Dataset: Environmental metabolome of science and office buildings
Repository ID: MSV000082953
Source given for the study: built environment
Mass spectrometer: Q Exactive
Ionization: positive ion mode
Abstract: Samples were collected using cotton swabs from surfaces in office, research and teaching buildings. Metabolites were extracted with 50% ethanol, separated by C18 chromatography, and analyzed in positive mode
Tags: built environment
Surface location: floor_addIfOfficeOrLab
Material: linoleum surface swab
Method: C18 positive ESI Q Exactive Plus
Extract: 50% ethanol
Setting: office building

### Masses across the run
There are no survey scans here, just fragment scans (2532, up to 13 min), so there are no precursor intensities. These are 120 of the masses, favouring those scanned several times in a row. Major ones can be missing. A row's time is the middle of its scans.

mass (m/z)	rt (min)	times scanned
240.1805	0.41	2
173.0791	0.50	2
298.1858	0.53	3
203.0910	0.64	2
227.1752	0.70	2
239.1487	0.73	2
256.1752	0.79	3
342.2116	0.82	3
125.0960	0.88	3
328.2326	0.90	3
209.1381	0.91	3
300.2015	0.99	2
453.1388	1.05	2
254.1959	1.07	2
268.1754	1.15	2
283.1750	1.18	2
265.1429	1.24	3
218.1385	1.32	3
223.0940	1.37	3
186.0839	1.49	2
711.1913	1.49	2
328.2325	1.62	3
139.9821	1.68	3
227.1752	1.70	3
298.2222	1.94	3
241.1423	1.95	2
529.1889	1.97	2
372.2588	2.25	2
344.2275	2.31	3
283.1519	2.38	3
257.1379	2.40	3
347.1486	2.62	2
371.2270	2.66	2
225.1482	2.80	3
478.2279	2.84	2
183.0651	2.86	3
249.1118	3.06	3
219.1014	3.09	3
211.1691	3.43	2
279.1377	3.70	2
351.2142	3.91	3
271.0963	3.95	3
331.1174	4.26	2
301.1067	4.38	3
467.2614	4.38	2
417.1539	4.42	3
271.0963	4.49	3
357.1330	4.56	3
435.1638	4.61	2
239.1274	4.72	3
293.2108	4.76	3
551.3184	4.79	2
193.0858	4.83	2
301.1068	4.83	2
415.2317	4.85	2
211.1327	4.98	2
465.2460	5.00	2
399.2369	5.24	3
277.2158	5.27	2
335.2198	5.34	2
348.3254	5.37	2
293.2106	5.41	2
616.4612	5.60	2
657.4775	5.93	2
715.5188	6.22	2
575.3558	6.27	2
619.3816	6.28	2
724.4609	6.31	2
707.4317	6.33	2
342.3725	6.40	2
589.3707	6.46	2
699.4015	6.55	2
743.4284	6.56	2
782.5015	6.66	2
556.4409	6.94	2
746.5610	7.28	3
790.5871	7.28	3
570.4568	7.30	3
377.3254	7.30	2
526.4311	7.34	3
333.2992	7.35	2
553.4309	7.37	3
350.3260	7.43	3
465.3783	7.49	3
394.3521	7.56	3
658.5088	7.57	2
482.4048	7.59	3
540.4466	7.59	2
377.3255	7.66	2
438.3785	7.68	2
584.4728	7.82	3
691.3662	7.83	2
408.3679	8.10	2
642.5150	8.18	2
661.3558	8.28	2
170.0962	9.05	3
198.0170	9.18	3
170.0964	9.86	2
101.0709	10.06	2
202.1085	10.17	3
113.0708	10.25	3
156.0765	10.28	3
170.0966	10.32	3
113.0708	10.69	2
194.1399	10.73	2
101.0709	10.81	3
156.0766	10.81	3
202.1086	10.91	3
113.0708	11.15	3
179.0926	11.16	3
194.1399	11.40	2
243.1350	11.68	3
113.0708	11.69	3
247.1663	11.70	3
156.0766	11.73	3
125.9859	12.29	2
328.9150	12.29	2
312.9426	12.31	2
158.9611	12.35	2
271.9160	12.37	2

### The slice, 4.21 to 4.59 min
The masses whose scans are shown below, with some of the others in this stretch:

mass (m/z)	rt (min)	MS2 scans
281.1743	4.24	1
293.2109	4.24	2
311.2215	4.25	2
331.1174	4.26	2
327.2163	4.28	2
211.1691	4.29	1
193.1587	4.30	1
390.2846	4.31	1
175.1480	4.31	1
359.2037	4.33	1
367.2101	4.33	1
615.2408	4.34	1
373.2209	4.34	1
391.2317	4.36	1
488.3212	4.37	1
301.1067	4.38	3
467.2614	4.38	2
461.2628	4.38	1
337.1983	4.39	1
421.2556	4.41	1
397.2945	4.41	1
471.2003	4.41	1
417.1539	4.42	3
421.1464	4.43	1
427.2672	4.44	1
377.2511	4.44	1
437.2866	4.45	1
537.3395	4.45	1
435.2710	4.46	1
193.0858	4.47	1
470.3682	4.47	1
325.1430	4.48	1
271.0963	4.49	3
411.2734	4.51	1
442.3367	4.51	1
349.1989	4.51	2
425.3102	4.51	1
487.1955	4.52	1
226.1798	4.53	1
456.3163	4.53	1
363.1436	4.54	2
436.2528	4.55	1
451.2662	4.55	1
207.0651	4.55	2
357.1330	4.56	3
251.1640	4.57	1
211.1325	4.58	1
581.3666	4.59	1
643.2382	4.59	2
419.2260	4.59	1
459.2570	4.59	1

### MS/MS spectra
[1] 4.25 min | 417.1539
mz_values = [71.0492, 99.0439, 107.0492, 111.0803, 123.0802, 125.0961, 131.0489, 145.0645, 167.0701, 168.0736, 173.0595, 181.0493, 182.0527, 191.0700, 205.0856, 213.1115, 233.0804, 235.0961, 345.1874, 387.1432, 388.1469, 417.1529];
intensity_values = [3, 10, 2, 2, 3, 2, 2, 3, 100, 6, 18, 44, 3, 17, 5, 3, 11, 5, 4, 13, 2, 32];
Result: Tentatively Ciwujiatone, COc1cc(C(=O)C2COC(c3cc(OC)c(O)c(OC)c3)C2CO)cc(OC)c1O (C22H26O9, [M+H-H2O]+). Likely class: Furanoid lignans.
Ranked candidates for C22H26O9 [M+H-H2O]+: Ciwujiatone, COc1cc(C(=O)C2COC(c3cc(OC)c(O)c(OC)c3)C2CO)cc(OC)c1O (57%); COc1cc(C2OCC3C2COC3(O)c2cc(OC)c(O)c(OC)c2)cc(OC)c1O (in silico) (3%); none of these (40%)
Peak formulas, by exact mass: m/z 99.0439 C5H7O2+; m/z 167.0701 C9H11O3+; m/z 173.0595 C11H9O2+; m/z 181.0493 C9H9O4+; m/z 191.0700 C11H11O3+; m/z 205.0856 C12H13O3+; m/z 233.0804 C13H13O4+ (loss of C9H12O4); m/z 235.0961 C13H15O4+ (loss of C9H10O4); m/z 387.1432 C21H23O7+ (loss of CH2O); m/z 417.1529 precursor

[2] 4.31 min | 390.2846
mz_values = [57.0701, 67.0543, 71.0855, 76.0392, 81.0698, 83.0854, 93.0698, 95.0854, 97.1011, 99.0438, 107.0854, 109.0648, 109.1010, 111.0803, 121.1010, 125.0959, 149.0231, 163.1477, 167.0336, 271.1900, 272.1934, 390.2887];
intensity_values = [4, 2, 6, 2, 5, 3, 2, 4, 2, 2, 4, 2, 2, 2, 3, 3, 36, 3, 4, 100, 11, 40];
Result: Ion formula probably C20H40NO6+. A better scan would help confirm this.
Peak formulas, by exact mass: m/z 57.0701 C4H9+; m/z 71.0855 C5H11+; m/z 81.0698 C6H9+; m/z 149.0231 C8H5O3+; m/z 167.0336 C8H7O4+; m/z 271.1900 C15H27O4+ (loss of C5H13NO2); m/z 390.2887 precursor

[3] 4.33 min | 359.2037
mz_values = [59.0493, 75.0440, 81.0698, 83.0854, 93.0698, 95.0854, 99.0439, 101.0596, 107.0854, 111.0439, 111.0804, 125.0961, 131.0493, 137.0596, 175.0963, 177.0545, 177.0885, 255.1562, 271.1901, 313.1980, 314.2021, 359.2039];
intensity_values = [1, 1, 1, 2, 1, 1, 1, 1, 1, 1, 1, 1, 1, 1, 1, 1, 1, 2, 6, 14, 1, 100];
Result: Neutral losses: CH2O2 to 313.1980. Fragments with one fitting formula: 137.0596 C8H9O2+, 125.0961 C8H13O+, 111.0804 C7H11O+, 111.0439 C6H7O2+, 107.0854 C8H11+, 101.0596 C5H9O2+, 99.0439 C5H7O2+, 95.0854 C7H11+, 93.0698 C7H9+, 83.0854 C6H11+, 81.0698 C6H9+, 75.0440 C3H7O2+, 59.0493 C3H7O+. Ranked ion formulas (unconfirmed): C16H32NaO7+ 0.23.

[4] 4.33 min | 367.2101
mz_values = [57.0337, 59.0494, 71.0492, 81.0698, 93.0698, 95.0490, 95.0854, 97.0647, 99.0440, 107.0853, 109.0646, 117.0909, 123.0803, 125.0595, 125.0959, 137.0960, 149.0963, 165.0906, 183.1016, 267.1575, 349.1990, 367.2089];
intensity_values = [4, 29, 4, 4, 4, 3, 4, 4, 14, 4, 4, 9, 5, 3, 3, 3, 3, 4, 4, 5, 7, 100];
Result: Neutral losses: H2O to 349.1990. Ranked ion formulas (unconfirmed): C20H31O6+ 0.68. Assuming C20H31O6+: assigned product ions: 183.1016 C10H15O3+, 165.0906 C10H13O2+, 149.0963 C10H13O+, 137.0960 C9H13O+, 125.0959 C8H13O+, 125.0595 C7H9O2+, 123.0803 C8H11O+, 117.0909 C6H13O2+, 109.0646 C7H9O+, 107.0853 C8H11+, 99.0440 C5H7O2+, 97.0647 C6H9O+, 95.0854 C7H11+, 95.0490 C6H7O+, 93.0698 C7H9+, 81.0698 C6H9+, 71.0492 C4H7O+, 59.0494 C3H7O+, 57.0337 C3H5O+.

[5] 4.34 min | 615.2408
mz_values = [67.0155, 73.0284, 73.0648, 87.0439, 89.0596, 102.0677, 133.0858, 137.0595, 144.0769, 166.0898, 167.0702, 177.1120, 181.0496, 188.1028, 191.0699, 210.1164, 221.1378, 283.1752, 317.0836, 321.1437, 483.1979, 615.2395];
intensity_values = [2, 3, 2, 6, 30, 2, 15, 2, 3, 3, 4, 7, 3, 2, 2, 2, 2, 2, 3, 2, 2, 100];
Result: Likely formula C30H40O12 ([M+Na]+, ion C30H40NaO12+).
Peak formulas, by exact mass: m/z 67.0155 C2H4NaO+; m/z 73.0284 C3H5O2+; m/z 73.0648 C4H9O+; m/z 87.0439 C4H7O2+; m/z 89.0596 C4H9O2+; m/z 133.0858 C6H13O3+; m/z 137.0595 C8H9O2+; m/z 167.0702 C9H11O3+; m/z 177.1120 C8H17O4+; m/z 181.0496 C9H9O4+; m/z 191.0699 C11H11O3+; m/z 221.1378 C10H21O5+; m/z 283.1752 C12H27O7+; m/z 317.0836 C11H18NaO9+; m/z 483.1979 C25H32NaO8+ (loss of C5H8O4); m/z 615.2395 precursor

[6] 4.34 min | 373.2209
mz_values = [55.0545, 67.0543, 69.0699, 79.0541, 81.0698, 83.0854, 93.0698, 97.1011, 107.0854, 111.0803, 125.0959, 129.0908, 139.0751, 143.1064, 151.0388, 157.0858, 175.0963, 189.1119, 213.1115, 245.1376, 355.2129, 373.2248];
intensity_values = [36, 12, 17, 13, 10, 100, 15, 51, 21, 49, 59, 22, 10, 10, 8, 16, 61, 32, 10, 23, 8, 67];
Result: Ranked ion formulas (unconfirmed): C19H33O7+ 0.88. If right, neutral C19H32O7, [M+H]+. Assuming C19H33O7+: fragments: 245.1376 C12H21O5+, 213.1115 C11H17O4+, 189.1119 C9H17O4+, 175.0963 C8H15O4+, 157.0858 C8H13O3+, 151.0388 C8H7O3+, 143.1064 C8H15O2+, 139.0751 C8H11O2+, 129.0908 C7H13O2+, 125.0959 C8H13O+, 111.0803 C7H11O+, 107.0854 C8H11+, 97.1011 C7H13+, 93.0698 C7H9+, 83.0854 C6H11+, 81.0698 C6H9+, 79.0541 C6H7+, 69.0699 C5H9+, 67.0543 C5H7+, 55.0545 C4H7+.

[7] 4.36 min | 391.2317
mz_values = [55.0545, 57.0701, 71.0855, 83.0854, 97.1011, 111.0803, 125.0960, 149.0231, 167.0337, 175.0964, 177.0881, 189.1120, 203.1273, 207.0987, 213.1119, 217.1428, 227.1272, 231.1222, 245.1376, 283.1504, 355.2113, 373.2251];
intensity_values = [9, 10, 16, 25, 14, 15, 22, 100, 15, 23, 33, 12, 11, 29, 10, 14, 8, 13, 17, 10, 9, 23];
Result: Ion formula probably C19H35O8+.
Peak formulas, by exact mass: m/z 55.0545 C4H7+; m/z 57.0701 C4H9+; m/z 71.0855 C5H11+; m/z 83.0854 C6H11+; m/z 97.1011 C7H13+; m/z 111.0803 C7H11O+; m/z 125.0960 C8H13O+; m/z 149.0231 C8H5O3+; m/z 167.0337 C8H7O4+; m/z 175.0964 C8H15O4+; m/z 189.1120 C9H17O4+; m/z 203.1273 C10H19O4+ (loss of C9H16O4); m/z 213.1119 C11H17O4+ (loss of C8H18O4); m/z 217.1428 C11H21O4+ (loss of C8H14O4); m/z 227.1272 C12H19O4+ (loss of C7H16O4); m/z 231.1222 C11H19O5+ (loss of C8H16O3); m/z 245.1376 C12H21O5+ (loss of C7H14O3); m/z 355.2113 C19H31O6+ (loss of 2 H2O)

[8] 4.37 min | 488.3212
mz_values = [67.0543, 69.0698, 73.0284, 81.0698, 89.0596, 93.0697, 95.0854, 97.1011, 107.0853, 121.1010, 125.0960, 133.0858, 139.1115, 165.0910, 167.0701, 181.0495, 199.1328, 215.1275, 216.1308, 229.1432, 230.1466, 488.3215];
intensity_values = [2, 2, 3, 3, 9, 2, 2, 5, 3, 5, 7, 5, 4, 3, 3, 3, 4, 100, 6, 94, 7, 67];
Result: Ion formula probably C25H46NO8+. Another ion of the same compound would help confirm this.
Peak formulas, by exact mass: m/z 89.0596 C4H9O2+; m/z 97.1011 C7H13+; m/z 121.1010 C9H13+; m/z 125.0960 C8H13O+; m/z 133.0858 C6H13O3+; m/z 139.1115 C9H15O+; m/z 215.1275 C11H19O4+; m/z 229.1432 C12H21O4+; m/z 488.3215 precursor

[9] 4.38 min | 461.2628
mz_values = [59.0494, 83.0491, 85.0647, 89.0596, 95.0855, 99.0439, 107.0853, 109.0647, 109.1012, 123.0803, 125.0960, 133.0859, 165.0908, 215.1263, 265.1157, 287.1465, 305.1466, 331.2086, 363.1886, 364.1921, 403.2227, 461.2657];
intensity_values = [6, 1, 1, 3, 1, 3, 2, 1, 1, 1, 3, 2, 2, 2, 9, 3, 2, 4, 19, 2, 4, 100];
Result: Fragments with one fitting formula: 133.0859 C6H13O3+, 125.0960 C8H13O+, 123.0803 C8H11O+, 109.1012 C8H13+, 109.0647 C7H9O+, 107.0853 C8H11+, 99.0439 C5H7O2+, 95.0855 C7H11+, 89.0596 C4H9O2+, 85.0647 C5H9O+, 83.0491 C5H7O+, 59.0494 C3H7O+.

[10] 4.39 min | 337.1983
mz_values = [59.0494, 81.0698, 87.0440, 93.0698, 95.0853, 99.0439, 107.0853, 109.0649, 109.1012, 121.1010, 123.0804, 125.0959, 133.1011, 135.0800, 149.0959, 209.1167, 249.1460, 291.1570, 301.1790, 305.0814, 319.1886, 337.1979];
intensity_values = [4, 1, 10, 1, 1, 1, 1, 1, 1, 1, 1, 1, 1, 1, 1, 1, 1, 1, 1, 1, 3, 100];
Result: Neutral losses: H2O to 319.1886, C2H6O to 291.1570. Ranked ion formulas (unconfirmed): C17H30NaO5+ 0.52. If right, neutral C17H30O5, [M+Na]+. Assuming C17H30NaO5+: peaks explained: 319.1886 C17H28NaO4+, 291.1570 C15H24NaO4+, 249.1460 C13H22NaO3+, 209.1167 C12H17O3+, 149.0959 C10H13O+, 135.0800 C9H11O+, 133.1011 C10H13+, 125.0959 C8H13O+, 123.0804 C8H11O+, 121.1010 C9H13+, 109.1012 C8H13+, 109.0649 C7H9O+, 107.0853 C8H11+, 99.0439 C5H7O2+, 95.0853 C7H11+, 93.0698 C7H9+, 87.0440 C4H7O2+, 81.0698 C6H9+, 59.0494 C3H7O+.

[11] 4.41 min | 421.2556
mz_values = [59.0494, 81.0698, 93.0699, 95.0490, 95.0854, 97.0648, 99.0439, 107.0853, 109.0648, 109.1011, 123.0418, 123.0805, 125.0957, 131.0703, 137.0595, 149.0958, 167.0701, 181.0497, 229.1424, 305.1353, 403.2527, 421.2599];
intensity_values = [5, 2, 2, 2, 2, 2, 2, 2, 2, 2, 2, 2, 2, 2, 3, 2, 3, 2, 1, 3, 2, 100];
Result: Fragments with one fitting formula: 149.0958 C10H13O+, 131.0703 C6H11O3+, 125.0957 C8H13O+, 123.0805 C8H11O+, 109.1011 C8H13+, 109.0648 C7H9O+, 107.0853 C8H11+, 99.0439 C5H7O2+, 97.0648 C6H9O+, 95.0854 C7H11+, 95.0490 C6H7O+, 93.0699 C7H9+, 81.0698 C6H9+, 59.0494 C3H7O+. Ranked ion formulas (unconfirmed): C22H38NaO6+ 0.10.

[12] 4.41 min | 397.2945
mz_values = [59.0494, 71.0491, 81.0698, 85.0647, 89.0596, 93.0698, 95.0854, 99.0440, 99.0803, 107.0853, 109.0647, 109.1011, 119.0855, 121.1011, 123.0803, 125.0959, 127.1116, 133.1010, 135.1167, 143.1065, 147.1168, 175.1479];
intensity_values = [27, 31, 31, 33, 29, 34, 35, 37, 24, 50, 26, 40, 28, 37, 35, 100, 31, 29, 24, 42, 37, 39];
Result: Likely formula C23H40O5 ([M+H]+, ion C23H41O5+).
Peak formulas, by exact mass: m/z 59.0494 C3H7O+; m/z 71.0491 C4H7O+; m/z 81.0698 C6H9+; m/z 85.0647 C5H9O+; m/z 93.0698 C7H9+; m/z 95.0854 C7H11+; m/z 99.0440 C5H7O2+; m/z 99.0803 C6H11O+; m/z 107.0853 C8H11+; m/z 109.0647 C7H9O+; m/z 109.1011 C8H13+; m/z 119.0855 C9H11+; m/z 121.1011 C9H13+; m/z 123.0803 C8H11O+; m/z 125.0959 C8H13O+; m/z 127.1116 C8H15O+; m/z 133.1010 C10H13+; m/z 135.1167 C10H15+; m/z 143.1065 C8H15O2+; m/z 147.1168 C11H15+; m/z 175.1479 C13H19+

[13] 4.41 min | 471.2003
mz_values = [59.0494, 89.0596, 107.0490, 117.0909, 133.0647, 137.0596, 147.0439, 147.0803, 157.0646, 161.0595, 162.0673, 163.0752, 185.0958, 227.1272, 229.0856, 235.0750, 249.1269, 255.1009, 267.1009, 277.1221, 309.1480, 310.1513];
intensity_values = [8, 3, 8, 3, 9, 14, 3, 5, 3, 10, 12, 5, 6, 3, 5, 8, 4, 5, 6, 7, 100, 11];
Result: Ion formula probably C26H31O8+.
Peak formulas, by exact mass: m/z 59.0494 C3H7O+; m/z 107.0490 C7H7O+; m/z 133.0647 C9H9O+; m/z 137.0596 C8H9O2+; m/z 147.0803 C10H11O+; m/z 161.0595 C10H9O2+; m/z 162.0673 C10H10O2+•; m/z 163.0752 C10H11O2+; m/z 185.0958 C13H13O+; m/z 229.0856 C14H13O3+; m/z 235.0750 C16H11O2+; m/z 255.1009 C16H15O3+; m/z 267.1009 C17H15O3+; m/z 277.1221 C19H17O2+ (loss of C7H14O6); m/z 309.1480 C20H21O3+ (loss of C6H10O5)

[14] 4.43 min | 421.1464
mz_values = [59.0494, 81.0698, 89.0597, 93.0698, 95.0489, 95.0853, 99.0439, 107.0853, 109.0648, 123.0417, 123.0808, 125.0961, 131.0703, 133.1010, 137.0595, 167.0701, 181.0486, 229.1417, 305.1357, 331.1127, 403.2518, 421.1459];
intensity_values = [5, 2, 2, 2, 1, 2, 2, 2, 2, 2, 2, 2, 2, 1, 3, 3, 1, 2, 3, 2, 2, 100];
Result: Likely formula C19H26O9 ([M+Na]+, ion C19H26NaO9+).
Peak formulas, by exact mass: m/z 59.0494 C3H7O+; m/z 81.0698 C6H9+; m/z 89.0597 C4H9O2+; m/z 93.0698 C7H9+; m/z 95.0489 C6H7O+; m/z 95.0853 C7H11+; m/z 99.0439 C5H7O2+; m/z 107.0853 C8H11+; m/z 109.0648 C7H9O+; m/z 123.0417 C5H8NaO2+; m/z 123.0808 C8H11O+; m/z 125.0961 C8H13O+; m/z 131.0703 C6H11O3+; m/z 133.1010 C10H13+; m/z 137.0595 C8H9O2+; m/z 167.0701 C9H11O3+; m/z 181.0486 C9H9O4+; m/z 305.1357 C15H22NaO5+ (loss of C4H4O4); m/z 421.1459 precursor

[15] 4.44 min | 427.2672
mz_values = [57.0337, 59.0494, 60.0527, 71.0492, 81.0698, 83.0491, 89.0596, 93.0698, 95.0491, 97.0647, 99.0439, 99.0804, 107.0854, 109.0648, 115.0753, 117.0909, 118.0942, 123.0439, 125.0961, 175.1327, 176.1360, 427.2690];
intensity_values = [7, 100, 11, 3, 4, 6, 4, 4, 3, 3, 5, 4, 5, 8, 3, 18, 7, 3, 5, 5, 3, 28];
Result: Fragments with one fitting formula: 117.0909 C6H13O2+, 109.0648 C7H9O+, 83.0491 C5H7O+, 59.0494 C3H7O+, 57.0337 C3H5O+. Ranked ion formulas (unconfirmed): C23H39O7+ 0.15.

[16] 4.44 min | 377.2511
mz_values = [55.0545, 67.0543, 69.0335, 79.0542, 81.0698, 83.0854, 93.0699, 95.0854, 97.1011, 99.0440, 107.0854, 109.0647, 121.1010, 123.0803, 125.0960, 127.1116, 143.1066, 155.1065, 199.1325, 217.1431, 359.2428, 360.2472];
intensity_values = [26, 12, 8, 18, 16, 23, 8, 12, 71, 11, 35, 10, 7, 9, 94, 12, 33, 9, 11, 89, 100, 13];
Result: Ion formula probably C19H37O7+.
Peak formulas, by exact mass: m/z 55.0545 C4H7+; m/z 67.0543 C5H7+; m/z 69.0335 C4H5O+; m/z 79.0542 C6H7+; m/z 81.0698 C6H9+; m/z 83.0854 C6H11+; m/z 93.0699 C7H9+; m/z 95.0854 C7H11+; m/z 97.1011 C7H13+; m/z 99.0440 C5H7O2+; m/z 107.0854 C8H11+; m/z 109.0647 C7H9O+; m/z 121.1010 C9H13+; m/z 123.0803 C8H11O+; m/z 125.0960 C8H13O+; m/z 127.1116 C8H15O+; m/z 143.1066 C8H15O2+; m/z 155.1065 C9H15O2+; m/z 199.1325 C11H19O3+ (loss of C8H18O4); m/z 217.1431 C11H21O4+ (loss of C8H16O3); m/z 359.2428 C19H35O6+ (loss of H2O)

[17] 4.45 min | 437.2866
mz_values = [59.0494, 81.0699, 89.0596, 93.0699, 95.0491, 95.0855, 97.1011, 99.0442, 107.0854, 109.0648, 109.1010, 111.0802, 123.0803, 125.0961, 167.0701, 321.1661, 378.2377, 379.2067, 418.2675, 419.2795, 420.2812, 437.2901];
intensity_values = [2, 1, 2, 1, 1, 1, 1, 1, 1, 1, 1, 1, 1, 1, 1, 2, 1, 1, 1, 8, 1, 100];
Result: Fragments with one fitting formula: 167.0701 C9H11O3+, 125.0961 C8H13O+, 123.0803 C8H11O+, 111.0802 C7H11O+, 109.1010 C8H13+, 109.0648 C7H9O+, 107.0854 C8H11+, 99.0442 C5H7O2+, 97.1011 C7H13+, 95.0855 C7H11+, 95.0491 C6H7O+, 93.0699 C7H9+, 89.0596 C4H9O2+, 81.0699 C6H9+, 59.0494 C3H7O+. Possible markers: 89.0596 (polyethylene glycol unit).

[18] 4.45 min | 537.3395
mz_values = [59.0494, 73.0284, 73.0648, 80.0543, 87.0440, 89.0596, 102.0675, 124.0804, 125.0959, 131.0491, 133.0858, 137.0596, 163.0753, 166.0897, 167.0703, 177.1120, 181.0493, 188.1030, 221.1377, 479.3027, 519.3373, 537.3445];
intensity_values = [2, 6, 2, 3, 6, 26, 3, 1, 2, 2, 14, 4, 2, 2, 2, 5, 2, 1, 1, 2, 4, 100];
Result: Fragments with one fitting formula: 167.0703 C9H11O3+, 137.0596 C8H9O2+, 133.0858 C6H13O3+, 125.0959 C8H13O+, 89.0596 C4H9O2+, 87.0440 C4H7O2+, 73.0648 C4H9O+, 73.0284 C3H5O2+, 59.0494 C3H7O+. Possible markers: 133.0858 (polyethylene glycol unit), 89.0596 (polyethylene glycol unit). Ranked ion formulas (unconfirmed): C28H50NaO8+ 0.16.

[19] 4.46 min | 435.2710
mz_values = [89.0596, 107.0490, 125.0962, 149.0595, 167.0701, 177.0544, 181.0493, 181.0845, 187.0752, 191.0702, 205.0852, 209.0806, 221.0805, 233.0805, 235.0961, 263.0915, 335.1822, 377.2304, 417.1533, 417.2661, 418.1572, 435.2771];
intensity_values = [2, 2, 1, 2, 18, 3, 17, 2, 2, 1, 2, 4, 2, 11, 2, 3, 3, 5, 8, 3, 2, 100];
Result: Fragments with one fitting formula: 125.0962 C8H13O+, 107.0490 C7H7O+, 89.0596 C4H9O2+. Ranked ion formulas (unconfirmed): C23H40NaO6+ 0.11.

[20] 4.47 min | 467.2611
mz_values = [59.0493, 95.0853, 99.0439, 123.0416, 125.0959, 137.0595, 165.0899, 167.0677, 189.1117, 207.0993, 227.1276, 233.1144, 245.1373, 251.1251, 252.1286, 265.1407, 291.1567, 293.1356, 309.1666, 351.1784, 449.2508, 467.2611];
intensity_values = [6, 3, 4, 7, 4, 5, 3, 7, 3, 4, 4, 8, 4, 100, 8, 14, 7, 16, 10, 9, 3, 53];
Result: Likely formula C23H40O8 ([M+Na]+, ion C23H40NaO8+). A better scan would help confirm this.
Peak formulas, by exact mass: m/z 59.0493 C3H7O+; m/z 123.0416 C5H8NaO2+; m/z 125.0959 C8H13O+; m/z 137.0595 C8H9O2+; m/z 167.0677 C7H12NaO3+; m/z 227.1276 C12H19O4+; m/z 233.1144 C12H18NaO3+; m/z 245.1373 C12H21O5+; m/z 251.1251 C12H20NaO4+; m/z 265.1407 C13H22NaO4+; m/z 291.1567 C15H24NaO4+ (loss of C8H16O4); m/z 293.1356 C14H22NaO5+ (loss of C9H18O3); m/z 309.1666 C15H26NaO5+ (loss of C8H14O3); m/z 351.1784 C17H28NaO6+ (loss of C6H12O2); m/z 467.2611 precursor

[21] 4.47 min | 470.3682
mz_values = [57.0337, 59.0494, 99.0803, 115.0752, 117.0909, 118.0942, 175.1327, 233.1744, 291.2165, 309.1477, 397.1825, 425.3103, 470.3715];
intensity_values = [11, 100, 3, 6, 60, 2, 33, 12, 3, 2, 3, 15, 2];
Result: Likely formula C23H48O8 ([M+NH4]+, ion C23H52NO8+). Likely class: Organooxygen compounds.
Ranked candidates for C23H48O8 [M+NH4]+: CCOCC(C)OCC(C)OCC(C)OCC(C)OCC(C)OCC(C)OCC(C)O (19%); CCOC(C)COC(C)COC(C)COC(C)COC(C)COC(C)COC(C)CO (18%); none of these (63%)
Peak formulas, by exact mass: m/z 57.0337 C3H5O+; m/z 59.0494 C3H7O+; m/z 115.0752 C6H11O2+; m/z 117.0909 C6H13O2+; m/z 175.1327 C9H19O3+; m/z 233.1744 C12H25O4+; m/z 425.3103 C21H45O8+ (loss of C2H7N); m/z 470.3715 precursor

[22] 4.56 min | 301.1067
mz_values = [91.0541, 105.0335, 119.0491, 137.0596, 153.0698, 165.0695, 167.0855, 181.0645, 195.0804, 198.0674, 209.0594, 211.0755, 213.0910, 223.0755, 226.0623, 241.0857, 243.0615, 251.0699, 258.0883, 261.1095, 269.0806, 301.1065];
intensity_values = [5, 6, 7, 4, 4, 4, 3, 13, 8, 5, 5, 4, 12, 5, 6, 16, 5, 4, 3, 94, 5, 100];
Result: Ion formula C17H17O5+; adduct and structure open.

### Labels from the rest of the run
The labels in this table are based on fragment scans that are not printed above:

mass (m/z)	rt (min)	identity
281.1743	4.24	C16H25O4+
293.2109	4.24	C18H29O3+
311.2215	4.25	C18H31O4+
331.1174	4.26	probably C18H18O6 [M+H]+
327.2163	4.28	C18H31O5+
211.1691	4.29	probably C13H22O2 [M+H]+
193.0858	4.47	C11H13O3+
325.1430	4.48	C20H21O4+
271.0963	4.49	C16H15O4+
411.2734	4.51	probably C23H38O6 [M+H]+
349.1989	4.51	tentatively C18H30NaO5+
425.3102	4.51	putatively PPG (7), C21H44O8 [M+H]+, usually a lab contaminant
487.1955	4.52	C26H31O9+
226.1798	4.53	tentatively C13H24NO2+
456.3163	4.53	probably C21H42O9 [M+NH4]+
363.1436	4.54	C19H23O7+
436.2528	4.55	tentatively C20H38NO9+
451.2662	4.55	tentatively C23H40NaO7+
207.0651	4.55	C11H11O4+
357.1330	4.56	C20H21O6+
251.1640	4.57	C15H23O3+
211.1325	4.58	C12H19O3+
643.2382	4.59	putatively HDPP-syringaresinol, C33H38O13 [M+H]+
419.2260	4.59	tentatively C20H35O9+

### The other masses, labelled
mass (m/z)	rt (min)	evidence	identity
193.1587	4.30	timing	probably [M+H-H2O]+ of the molecule that gives 211.1691 (C13H22O2)
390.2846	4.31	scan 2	tentatively C20H40NO6+
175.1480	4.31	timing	probably [M+H-2H2O]+ of the molecule that gives 211.1691 (C13H22O2)
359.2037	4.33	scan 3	unknown
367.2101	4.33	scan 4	unknown
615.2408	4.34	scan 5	probably C30H40O12 [M+Na]+
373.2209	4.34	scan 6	unknown
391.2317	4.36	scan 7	tentatively C19H35O8+
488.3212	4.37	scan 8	tentatively C25H46NO8+
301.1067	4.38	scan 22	probably C17H17O5+
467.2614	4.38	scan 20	probably C23H40O8 [M+Na]+
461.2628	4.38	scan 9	unknown
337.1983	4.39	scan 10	unknown
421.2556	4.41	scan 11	unknown
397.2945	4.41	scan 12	probably C23H40O5 [M+H]+
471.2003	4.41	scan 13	tentatively C26H31O8+
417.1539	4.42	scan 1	tentatively Ciwujiatone, C22H26O9 [M+H-H2O]+
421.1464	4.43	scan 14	probably C19H26O9 [M+Na]+
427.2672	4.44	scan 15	unknown
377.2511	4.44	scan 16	tentatively C19H37O7+
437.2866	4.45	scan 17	unknown
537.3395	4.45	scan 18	unknown
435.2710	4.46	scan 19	unknown
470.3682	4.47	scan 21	probably C23H48O8 [M+NH4]+
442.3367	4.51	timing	probably [M+NH4]+ of the molecule that gives 425.3102 (putatively PPG (7)), usually a lab contaminant
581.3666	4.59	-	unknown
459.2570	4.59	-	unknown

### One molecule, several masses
- At 4.29 min, 3 masses probably come from one molecule, C13H22O2: 211.1691 [M+H]+, 193.1587 [M+H-H2O]+ and 175.1480 [M+H-2H2O]+.
- At 4.51 min, 2 masses probably come from one molecule, putatively PPG (7) (C21H44O8), usually a lab contaminant: 425.3102 [M+H]+ and 442.3367 [M+NH4]+.